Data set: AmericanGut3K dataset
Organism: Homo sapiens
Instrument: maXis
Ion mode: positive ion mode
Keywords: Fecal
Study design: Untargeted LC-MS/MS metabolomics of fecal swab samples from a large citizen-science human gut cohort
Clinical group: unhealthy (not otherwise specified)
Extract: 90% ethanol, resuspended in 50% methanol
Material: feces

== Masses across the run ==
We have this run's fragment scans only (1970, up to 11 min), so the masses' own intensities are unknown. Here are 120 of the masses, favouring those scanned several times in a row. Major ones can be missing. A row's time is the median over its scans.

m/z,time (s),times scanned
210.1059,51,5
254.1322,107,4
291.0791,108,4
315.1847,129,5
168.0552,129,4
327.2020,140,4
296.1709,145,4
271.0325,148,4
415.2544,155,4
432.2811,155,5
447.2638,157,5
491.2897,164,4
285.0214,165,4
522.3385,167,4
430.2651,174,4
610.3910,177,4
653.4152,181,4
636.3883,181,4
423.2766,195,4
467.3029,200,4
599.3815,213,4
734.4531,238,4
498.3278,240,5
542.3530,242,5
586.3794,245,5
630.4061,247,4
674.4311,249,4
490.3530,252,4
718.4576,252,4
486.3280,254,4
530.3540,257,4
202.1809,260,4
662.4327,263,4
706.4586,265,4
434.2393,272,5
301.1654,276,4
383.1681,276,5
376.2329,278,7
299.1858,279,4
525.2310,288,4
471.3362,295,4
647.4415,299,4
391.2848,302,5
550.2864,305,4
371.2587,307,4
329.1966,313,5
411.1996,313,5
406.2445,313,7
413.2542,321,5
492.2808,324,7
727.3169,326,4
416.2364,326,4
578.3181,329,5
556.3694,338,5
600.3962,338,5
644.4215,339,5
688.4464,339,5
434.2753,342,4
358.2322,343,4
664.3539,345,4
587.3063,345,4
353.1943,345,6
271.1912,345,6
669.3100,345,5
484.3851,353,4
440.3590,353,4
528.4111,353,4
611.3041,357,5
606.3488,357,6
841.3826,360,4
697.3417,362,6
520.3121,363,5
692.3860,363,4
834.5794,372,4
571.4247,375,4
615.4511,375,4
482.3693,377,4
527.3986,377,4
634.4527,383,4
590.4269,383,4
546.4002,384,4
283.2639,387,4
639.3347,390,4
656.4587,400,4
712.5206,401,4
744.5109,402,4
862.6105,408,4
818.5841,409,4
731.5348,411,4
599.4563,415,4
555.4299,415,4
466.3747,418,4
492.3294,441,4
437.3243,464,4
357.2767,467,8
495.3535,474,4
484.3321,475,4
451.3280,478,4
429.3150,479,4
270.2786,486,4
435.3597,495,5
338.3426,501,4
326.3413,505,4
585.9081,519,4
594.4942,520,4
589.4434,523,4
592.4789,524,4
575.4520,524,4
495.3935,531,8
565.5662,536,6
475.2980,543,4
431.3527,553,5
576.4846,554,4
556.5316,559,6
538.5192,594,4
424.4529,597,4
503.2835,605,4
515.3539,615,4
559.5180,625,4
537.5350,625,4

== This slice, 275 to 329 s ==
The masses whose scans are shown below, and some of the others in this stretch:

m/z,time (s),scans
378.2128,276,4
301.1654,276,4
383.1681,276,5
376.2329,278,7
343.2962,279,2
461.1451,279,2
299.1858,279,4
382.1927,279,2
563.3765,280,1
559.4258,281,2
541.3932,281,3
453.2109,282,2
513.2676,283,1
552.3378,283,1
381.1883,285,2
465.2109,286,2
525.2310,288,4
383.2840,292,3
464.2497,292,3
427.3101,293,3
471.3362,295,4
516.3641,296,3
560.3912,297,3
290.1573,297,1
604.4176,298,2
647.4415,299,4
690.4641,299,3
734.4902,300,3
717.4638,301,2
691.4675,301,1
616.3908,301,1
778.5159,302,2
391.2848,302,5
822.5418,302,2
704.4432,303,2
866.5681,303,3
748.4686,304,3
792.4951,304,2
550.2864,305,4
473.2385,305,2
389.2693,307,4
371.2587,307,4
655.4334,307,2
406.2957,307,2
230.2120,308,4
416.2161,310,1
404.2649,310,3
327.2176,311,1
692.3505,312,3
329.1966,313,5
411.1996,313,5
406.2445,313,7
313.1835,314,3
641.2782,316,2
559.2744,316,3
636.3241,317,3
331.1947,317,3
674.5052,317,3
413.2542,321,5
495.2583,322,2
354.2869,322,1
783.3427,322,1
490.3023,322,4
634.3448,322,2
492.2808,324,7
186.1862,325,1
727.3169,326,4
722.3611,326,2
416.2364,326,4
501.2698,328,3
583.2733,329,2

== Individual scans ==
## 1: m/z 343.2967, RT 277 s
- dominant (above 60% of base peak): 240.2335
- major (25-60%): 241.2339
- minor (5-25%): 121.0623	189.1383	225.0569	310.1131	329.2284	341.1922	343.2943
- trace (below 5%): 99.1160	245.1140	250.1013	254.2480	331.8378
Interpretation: Tentative composition C19H39N2O3+.

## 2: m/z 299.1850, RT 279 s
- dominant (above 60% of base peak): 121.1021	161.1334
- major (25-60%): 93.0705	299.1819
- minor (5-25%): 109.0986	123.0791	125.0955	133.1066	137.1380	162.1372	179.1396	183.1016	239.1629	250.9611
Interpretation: Likely formula C16H26O5 ([M+H]+, ion C16H27O5+).

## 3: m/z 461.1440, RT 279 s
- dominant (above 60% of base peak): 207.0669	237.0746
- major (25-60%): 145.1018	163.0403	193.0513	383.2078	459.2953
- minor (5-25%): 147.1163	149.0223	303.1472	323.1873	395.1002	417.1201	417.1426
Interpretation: Tentative composition C23H25O10+. This scan alone may not settle the call.

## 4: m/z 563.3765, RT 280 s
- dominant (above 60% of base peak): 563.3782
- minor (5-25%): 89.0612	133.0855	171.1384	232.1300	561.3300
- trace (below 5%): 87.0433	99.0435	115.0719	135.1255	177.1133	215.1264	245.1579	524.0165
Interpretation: Composition C27H56NaO10+; not identified further. This ion alone may not settle the call.

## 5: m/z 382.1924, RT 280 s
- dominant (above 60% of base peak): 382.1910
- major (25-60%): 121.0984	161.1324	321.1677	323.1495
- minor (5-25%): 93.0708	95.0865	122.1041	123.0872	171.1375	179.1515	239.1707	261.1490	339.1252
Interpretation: Fragments with one fitting formula: 161.1324 C12H17+. No formula scored well. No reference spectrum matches.

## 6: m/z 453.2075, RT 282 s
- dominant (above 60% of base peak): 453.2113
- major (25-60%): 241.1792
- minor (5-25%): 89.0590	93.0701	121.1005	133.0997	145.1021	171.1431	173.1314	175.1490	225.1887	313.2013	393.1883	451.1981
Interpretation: Tentative composition C21H34NaO9+. This scan alone may not settle the call.

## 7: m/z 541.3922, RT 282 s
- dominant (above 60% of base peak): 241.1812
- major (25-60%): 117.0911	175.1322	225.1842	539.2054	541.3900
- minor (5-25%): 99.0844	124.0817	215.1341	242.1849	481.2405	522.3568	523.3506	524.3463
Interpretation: Composition C27H57O10+; not identified further. This scan alone may not settle the call.

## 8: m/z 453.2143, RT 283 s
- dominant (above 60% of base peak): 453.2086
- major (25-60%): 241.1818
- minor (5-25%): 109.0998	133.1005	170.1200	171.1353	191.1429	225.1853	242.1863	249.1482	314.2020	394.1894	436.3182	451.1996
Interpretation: No formula scored well. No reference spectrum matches.

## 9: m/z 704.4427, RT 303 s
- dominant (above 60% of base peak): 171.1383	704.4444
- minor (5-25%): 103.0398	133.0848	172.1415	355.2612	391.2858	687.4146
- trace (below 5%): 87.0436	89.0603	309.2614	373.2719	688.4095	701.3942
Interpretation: Likely formula C32H62O15 ([M+NH4]+, ion C32H66NO15+).
Possible structures for C32H62O15 [M+NH4]+ (probability): CCCCCCCC(=O)OCCOCCOCCOCCOCCOCCOCCOCCOCCOCCOCCOCC(=O)O, p=50%; CCCCC(CC)C(=O)OCCOCCOCCOCCOCCOCCOCCOCCOCCOCCOCCOCC(=O)O, p=19%; other, p=31%
Fragment ions: 704.4444 = precursor; 687.4146 = C32H63O15+ (loss of NH3); 355.2612 = C24H35O2+; 171.1383 = C10H19O2+; 103.0398 = C4H7O3+

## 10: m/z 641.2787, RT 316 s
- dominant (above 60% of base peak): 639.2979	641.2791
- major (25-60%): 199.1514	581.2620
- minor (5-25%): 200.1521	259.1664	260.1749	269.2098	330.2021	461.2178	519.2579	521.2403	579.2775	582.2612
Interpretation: No formula scored well. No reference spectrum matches.

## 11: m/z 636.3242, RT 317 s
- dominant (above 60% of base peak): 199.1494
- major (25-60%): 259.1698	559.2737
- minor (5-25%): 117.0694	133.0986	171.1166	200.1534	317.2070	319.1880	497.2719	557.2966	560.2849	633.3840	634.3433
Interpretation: Fragments with one fitting formula: 171.1166 C13H15+, 117.0694 C9H9+. No formula scored well. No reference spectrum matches.

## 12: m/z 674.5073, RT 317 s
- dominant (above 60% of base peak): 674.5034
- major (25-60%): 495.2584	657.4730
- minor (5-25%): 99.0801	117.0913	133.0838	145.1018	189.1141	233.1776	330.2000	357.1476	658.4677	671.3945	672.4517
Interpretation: Composition C33H72NO12+; not identified further. This scan alone may not settle the call.

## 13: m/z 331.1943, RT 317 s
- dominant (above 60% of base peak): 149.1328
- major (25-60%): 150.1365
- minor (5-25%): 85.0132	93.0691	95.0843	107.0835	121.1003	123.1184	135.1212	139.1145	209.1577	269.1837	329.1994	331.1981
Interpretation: Fragments with one fitting formula: 149.1328 C11H17+, 121.1003 C9H13+, 93.0691 C7H9+. No formula scored well. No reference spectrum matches.

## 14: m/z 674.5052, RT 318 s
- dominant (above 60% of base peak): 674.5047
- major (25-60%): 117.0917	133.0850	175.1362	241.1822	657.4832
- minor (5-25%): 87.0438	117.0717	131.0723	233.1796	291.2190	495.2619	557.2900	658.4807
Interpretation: Composition C33H72NO12+; not identified further. This scan alone may not settle the call.

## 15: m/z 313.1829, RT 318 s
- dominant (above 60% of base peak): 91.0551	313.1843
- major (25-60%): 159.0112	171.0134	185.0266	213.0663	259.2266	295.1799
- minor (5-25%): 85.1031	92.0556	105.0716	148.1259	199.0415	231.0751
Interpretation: Tentative composition C17H29O3S+.

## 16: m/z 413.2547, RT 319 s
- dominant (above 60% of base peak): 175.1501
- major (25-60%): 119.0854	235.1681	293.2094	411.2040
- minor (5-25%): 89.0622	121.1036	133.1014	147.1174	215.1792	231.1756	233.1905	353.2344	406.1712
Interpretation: Tentative composition C22H37O7+.

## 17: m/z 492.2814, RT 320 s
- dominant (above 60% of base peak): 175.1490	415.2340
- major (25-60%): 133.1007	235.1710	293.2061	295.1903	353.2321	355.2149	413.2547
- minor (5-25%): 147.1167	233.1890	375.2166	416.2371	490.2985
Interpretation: Composition C23H42NO10+; not identified further.
Fragment ions: 415.2340 = C21H35O8+ (loss of C2H7NO2); 413.2547 = C22H37O7+ (loss of CH5NO3); 375.2166 = C22H31O5+; 355.2149 = C22H29NO3+•; 353.2321 = C20H33O5+; 295.1903 = C17H27O4+; 233.1890 = C16H25O+; 147.1167 = C11H15+

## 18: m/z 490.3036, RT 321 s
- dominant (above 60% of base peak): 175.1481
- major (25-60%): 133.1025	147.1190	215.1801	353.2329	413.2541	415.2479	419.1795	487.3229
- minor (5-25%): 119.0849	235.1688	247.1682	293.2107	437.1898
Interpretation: Likely formula C24H40O9 ([M+NH4]+, ion C24H44NO9+).
Fragment ions: 413.2541 = C22H37O7+ (loss of C2H7NO2); 353.2329 = C20H33O5+; 293.2107 = C18H29O3+; 247.1682 = C16H23O2+; 235.1688 = C15H23O2+; 215.1801 = C16H23+; 175.1481 = C13H19+; 119.0849 = C9H11+

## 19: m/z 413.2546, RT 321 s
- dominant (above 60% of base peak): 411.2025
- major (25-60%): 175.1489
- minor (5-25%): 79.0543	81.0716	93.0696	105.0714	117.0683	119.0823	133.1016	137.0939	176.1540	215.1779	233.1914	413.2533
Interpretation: Tentative composition C22H37O7+. This scan alone may not settle the call. Some main peaks are unassigned, so the spectrum may be mixed.

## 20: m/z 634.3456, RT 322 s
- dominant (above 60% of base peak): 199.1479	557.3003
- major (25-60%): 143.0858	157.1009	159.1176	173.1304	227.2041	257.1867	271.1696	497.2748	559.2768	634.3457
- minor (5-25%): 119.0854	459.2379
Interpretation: Tentative composition C30H52NO13+. This ion alone may not settle the call.
Fragment ions: 634.3457 = precursor; 497.2748 = C26H41O9+; 271.1696 = C18H23O2+; 199.1479 = C15H19+; 157.1009 = C12H13+; 143.0858 = C11H11+; 119.0854 = C9H11+

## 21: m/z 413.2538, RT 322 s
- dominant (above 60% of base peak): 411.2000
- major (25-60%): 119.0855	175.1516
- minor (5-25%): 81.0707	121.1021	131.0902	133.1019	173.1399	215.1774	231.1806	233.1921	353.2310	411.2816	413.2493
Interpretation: Tentative composition C22H37O7+.

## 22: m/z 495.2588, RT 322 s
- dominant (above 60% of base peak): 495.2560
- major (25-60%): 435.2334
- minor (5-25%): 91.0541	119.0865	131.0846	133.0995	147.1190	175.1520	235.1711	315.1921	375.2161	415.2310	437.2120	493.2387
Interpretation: Appears at about the same time as scan 18, and the two masses fit one molecule, C24H40O9, as [M+NH4]+ there and [M+Na]+ here. The ion is then C24H40NaO9+.
Fragment ions: 495.2560 = precursor; 437.2120 = C21H34NaO8+ (loss of C3H6O); 435.2334 = C22H36NaO7+ (loss of C2H4O2); 375.2161 = C22H31O5+; 315.1921 = C18H28NaO3+; 131.0846 = C10H11+; 91.0541 = C7H7+

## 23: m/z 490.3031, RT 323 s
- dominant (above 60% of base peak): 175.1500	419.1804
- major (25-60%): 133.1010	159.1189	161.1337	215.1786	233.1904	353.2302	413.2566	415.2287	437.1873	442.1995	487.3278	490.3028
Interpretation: Tentative composition C24H44NO9+. This scan alone may not settle the call. Some main peaks are unassigned, so the spectrum may be mixed.

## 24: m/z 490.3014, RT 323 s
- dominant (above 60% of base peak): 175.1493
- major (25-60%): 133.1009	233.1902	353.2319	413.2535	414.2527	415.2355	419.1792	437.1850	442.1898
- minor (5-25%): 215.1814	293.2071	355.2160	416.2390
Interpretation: Tentative composition C24H44NO9+. This scan alone may not settle the call.

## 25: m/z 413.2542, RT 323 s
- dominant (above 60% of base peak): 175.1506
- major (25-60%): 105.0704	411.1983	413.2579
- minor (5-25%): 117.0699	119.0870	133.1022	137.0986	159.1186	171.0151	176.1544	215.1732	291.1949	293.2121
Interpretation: Tentative composition C22H37O7+. This scan alone may not settle the call. Some main peaks are unassigned, so the spectrum may be mixed.

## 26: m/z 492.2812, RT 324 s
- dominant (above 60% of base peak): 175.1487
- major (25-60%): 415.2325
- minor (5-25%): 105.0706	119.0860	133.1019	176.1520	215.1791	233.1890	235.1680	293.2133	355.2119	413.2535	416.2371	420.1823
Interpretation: Likely formula C23H38O10 ([M+NH4]+, ion C23H42NO10+).
Possible structures for C23H38O10 [M+NH4]+ (probability): (4,6,7,9-tetraacetyloxy-5-propyldecan-2-yl) acetate, CCCC(C(CC(C)OC(C)=O)OC(C)=O)C(OC(C)=O)C(CC(C)OC(C)=O)OC(C)=O, p=9%; CCCC(CC(CC(CC(CC(C)OC(C)=O)OC(C)=O)OC(C)=O)OC(C)=O)OC(C)=O (in silico), p=5%; other, p=86%
Fragment ions: 415.2325 = C21H35O8+ (loss of C2H7NO2); 413.2535 = C22H37O7+ (loss of CH5NO3); 355.2119 = C19H31O6+; 235.1680 = C15H23O2+; 233.1890 = C16H25O+; 215.1791 = C16H23+; 175.1487 = C13H19+; 119.0860 = C9H11+; 105.0706 = C8H9+

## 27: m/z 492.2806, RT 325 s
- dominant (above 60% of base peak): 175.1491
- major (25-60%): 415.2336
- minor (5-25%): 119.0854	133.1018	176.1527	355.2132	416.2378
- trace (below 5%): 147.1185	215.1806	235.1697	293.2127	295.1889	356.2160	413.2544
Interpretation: Likely formula C23H38O10 ([M+NH4]+, ion C23H42NO10+).

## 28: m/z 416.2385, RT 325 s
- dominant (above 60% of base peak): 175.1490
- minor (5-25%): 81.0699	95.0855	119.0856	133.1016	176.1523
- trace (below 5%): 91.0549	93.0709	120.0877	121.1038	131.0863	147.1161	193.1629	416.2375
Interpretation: Tentative composition C23H34N3O2S+.

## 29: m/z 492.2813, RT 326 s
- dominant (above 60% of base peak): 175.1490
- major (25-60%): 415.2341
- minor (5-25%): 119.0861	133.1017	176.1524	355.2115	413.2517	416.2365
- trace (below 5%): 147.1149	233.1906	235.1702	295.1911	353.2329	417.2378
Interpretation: Likely formula C23H38O10 ([M+NH4]+, ion C23H42NO10+).

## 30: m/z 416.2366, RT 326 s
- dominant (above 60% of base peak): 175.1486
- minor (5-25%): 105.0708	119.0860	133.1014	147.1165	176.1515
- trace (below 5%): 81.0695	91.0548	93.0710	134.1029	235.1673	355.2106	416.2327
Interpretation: [M+H]+ of C23H33N3O2S; best candidate, uncertain: Cc1cc(C(C)(C)C)cc(C)c1CN1CCN(c2ccc(S(N)(=O)=O)cc2)CC1.
Possible structures for C23H33N3O2S [M+H]+ (probability): Cc1cc(C(C)(C)C)cc(C)c1CN1CCN(c2ccc(S(N)(=O)=O)cc2)CC1, p=53%; other, p=47%
Fragment ions: 416.2327 = precursor; 175.1486 = C13H19+; 147.1165 = C11H15+; 119.0860 = C9H11+; 81.0695 = C6H9+

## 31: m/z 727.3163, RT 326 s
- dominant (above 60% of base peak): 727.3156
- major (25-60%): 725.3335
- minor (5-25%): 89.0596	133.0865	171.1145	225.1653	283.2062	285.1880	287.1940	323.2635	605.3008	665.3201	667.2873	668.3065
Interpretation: Fragments with one fitting formula: 89.0596 C4H9O2+. Possible markers: 89.0596 (polyethylene glycol unit). No formula scored well. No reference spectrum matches.

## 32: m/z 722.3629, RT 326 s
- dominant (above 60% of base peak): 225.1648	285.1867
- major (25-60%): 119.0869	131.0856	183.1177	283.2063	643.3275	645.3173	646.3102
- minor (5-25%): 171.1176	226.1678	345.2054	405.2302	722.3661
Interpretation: Tentative composition C33H56NO16+. This scan alone may not settle the call.

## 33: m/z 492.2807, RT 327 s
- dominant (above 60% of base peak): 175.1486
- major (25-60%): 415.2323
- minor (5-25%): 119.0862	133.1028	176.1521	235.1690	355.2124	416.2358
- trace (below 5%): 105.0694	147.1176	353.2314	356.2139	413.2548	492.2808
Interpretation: Likely formula C23H38O10 ([M+NH4]+, ion C23H42NO10+).
Possible structures for C23H38O10 [M+NH4]+ (probability): (4,6,7,9-tetraacetyloxy-5-propyldecan-2-yl) acetate, CCCC(C(CC(C)OC(C)=O)OC(C)=O)C(OC(C)=O)C(CC(C)OC(C)=O)OC(C)=O, p=9%; CCCC(CC(CC(CC(CC(C)OC(C)=O)OC(C)=O)OC(C)=O)OC(C)=O)OC(C)=O (in silico), p=5%; other, p=86%
Fragment ions: 492.2808 = precursor; 415.2323 = C21H35O8+ (loss of C2H7NO2); 413.2548 = C22H37O7+ (loss of CH5NO3); 355.2124 = C19H31O6+; 353.2314 = C20H33O5+; 235.1690 = C15H23O2+; 175.1486 = C13H19+; 119.0862 = C9H11+

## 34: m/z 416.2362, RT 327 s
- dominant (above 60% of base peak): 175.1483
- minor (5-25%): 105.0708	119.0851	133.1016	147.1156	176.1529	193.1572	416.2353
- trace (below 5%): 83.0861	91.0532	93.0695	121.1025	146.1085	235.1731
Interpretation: [M+H]+ of C23H33N3O2S; best candidate, uncertain: Cc1cc(C(C)(C)C)cc(C)c1CN1CCN(c2ccc(S(N)(=O)=O)cc2)CC1.
Possible structures for C23H33N3O2S [M+H]+ (probability): Cc1cc(C(C)(C)C)cc(C)c1CN1CCN(c2ccc(S(N)(=O)=O)cc2)CC1, p=53%; other, p=47%
Fragment ions: 416.2353 = precursor; 175.1483 = C13H19+; 147.1156 = C11H15+; 119.0851 = C9H11+

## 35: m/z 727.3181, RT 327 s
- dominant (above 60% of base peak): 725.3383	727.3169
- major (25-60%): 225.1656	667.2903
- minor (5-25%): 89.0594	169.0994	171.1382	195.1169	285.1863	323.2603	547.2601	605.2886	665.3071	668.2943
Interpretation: Fragments with one fitting formula: 171.1382 C10H19O2+, 89.0594 C4H9O2+. No formula scored well. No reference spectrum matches.

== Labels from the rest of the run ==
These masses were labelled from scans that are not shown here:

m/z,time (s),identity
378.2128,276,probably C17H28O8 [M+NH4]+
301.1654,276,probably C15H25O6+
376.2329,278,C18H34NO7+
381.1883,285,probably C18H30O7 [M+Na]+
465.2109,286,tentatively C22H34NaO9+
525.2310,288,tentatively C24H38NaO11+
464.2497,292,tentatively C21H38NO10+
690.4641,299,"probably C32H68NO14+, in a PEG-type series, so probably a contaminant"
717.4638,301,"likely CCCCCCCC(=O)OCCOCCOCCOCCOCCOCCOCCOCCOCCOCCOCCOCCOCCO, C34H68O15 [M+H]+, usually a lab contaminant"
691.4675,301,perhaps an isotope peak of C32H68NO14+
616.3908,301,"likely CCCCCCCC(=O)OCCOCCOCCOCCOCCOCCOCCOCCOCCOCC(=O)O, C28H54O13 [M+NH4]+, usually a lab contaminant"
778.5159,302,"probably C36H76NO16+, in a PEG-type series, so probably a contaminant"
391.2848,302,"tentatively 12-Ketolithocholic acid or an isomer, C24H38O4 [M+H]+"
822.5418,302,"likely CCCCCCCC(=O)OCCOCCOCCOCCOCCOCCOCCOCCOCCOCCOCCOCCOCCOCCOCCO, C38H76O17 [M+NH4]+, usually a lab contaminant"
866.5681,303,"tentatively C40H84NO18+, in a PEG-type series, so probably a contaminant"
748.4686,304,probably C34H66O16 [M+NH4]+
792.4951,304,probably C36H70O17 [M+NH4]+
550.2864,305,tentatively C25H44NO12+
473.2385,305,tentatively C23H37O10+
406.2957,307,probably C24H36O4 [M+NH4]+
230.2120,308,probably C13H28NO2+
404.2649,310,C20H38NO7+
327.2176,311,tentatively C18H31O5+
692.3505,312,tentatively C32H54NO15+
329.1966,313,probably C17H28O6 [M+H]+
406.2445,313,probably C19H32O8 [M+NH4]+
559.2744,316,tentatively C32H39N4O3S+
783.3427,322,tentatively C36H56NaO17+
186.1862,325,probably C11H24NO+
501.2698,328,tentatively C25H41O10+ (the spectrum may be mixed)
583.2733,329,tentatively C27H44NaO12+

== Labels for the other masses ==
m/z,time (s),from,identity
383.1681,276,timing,probably [M+Na]+ of the molecule that gives 378.2128 (C17H28O8)
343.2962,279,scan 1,tentatively C19H39N2O3+
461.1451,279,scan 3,tentatively C23H25O10+
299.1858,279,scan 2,probably C16H26O5 [M+H]+
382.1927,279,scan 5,no label
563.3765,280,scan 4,probably C27H56NaO10+
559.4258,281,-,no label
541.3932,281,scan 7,probably C27H57O10+
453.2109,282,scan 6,tentatively C21H34NaO9+
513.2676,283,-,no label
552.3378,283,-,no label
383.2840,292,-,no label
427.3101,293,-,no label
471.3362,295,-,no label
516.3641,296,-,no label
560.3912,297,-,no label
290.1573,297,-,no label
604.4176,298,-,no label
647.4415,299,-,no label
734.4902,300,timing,"probably [M+NH4]+ of the molecule that gives 717.4638 (C34H68O15), usually a lab contaminant"
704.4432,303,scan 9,probably C32H62O15 [M+NH4]+
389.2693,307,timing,probably [M+H]+ of the molecule that gives 406.2957 (C24H36O4)
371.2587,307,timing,probably [M+H-H2O]+ of the molecule that gives 406.2957 (C24H36O4)
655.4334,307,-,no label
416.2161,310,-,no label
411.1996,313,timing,probably [M+Na]+ of the molecule that gives 406.2445 (C19H32O8)
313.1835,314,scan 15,tentatively C17H29O3S+
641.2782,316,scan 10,no label
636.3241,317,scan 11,no label
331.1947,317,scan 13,no label
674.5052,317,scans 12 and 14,probably C33H72NO12+
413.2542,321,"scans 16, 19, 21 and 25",tentatively C22H37O7+
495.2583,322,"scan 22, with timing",probably [M+Na]+ of the molecule that gives 490.3023 (C24H40O9)
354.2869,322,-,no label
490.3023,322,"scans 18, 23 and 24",probably C24H40O9 [M+NH4]+
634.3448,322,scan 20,tentatively C30H52NO13+
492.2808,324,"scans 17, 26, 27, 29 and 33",probably C23H38O10 [M+NH4]+
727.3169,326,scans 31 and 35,no label
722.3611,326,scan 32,tentatively C33H56NO16+
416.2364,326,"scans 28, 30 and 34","tentatively Cc1cc(C(C)(C)C)cc(C)c1CN1CCN(c2ccc(S(N)(=O)=O)cc2)CC1, C23H33N3O2S [M+H]+"

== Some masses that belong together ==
- At 276 s, 2 masses probably come from one molecule, C17H28O8: 378.2128 [M+NH4]+ and 383.1681 [M+Na]+.
- At 301 s, 2 masses probably come from one molecule, likely CCCCCCCC(=O)OCCOCCOCCOCCOCCOCCOCCOCCOCCOCCOCCOCCOCCO (C34H68O15), usually a lab contaminant: 717.4638 [M+H]+ and 734.4902 [M+NH4]+.
- At 307 s, 3 masses probably come from one molecule, C24H36O4: 406.2957 [M+NH4]+, 389.2693 [M+H]+ and 371.2587 [M+H-H2O]+.
- At 313 s, 2 masses probably come from one molecule, C19H32O8: 406.2445 [M+NH4]+ and 411.1996 [M+Na]+.
- At 322 s, 2 masses probably come from one molecule, C24H40O9: 490.3023 [M+NH4]+ and 495.2583 [M+Na]+.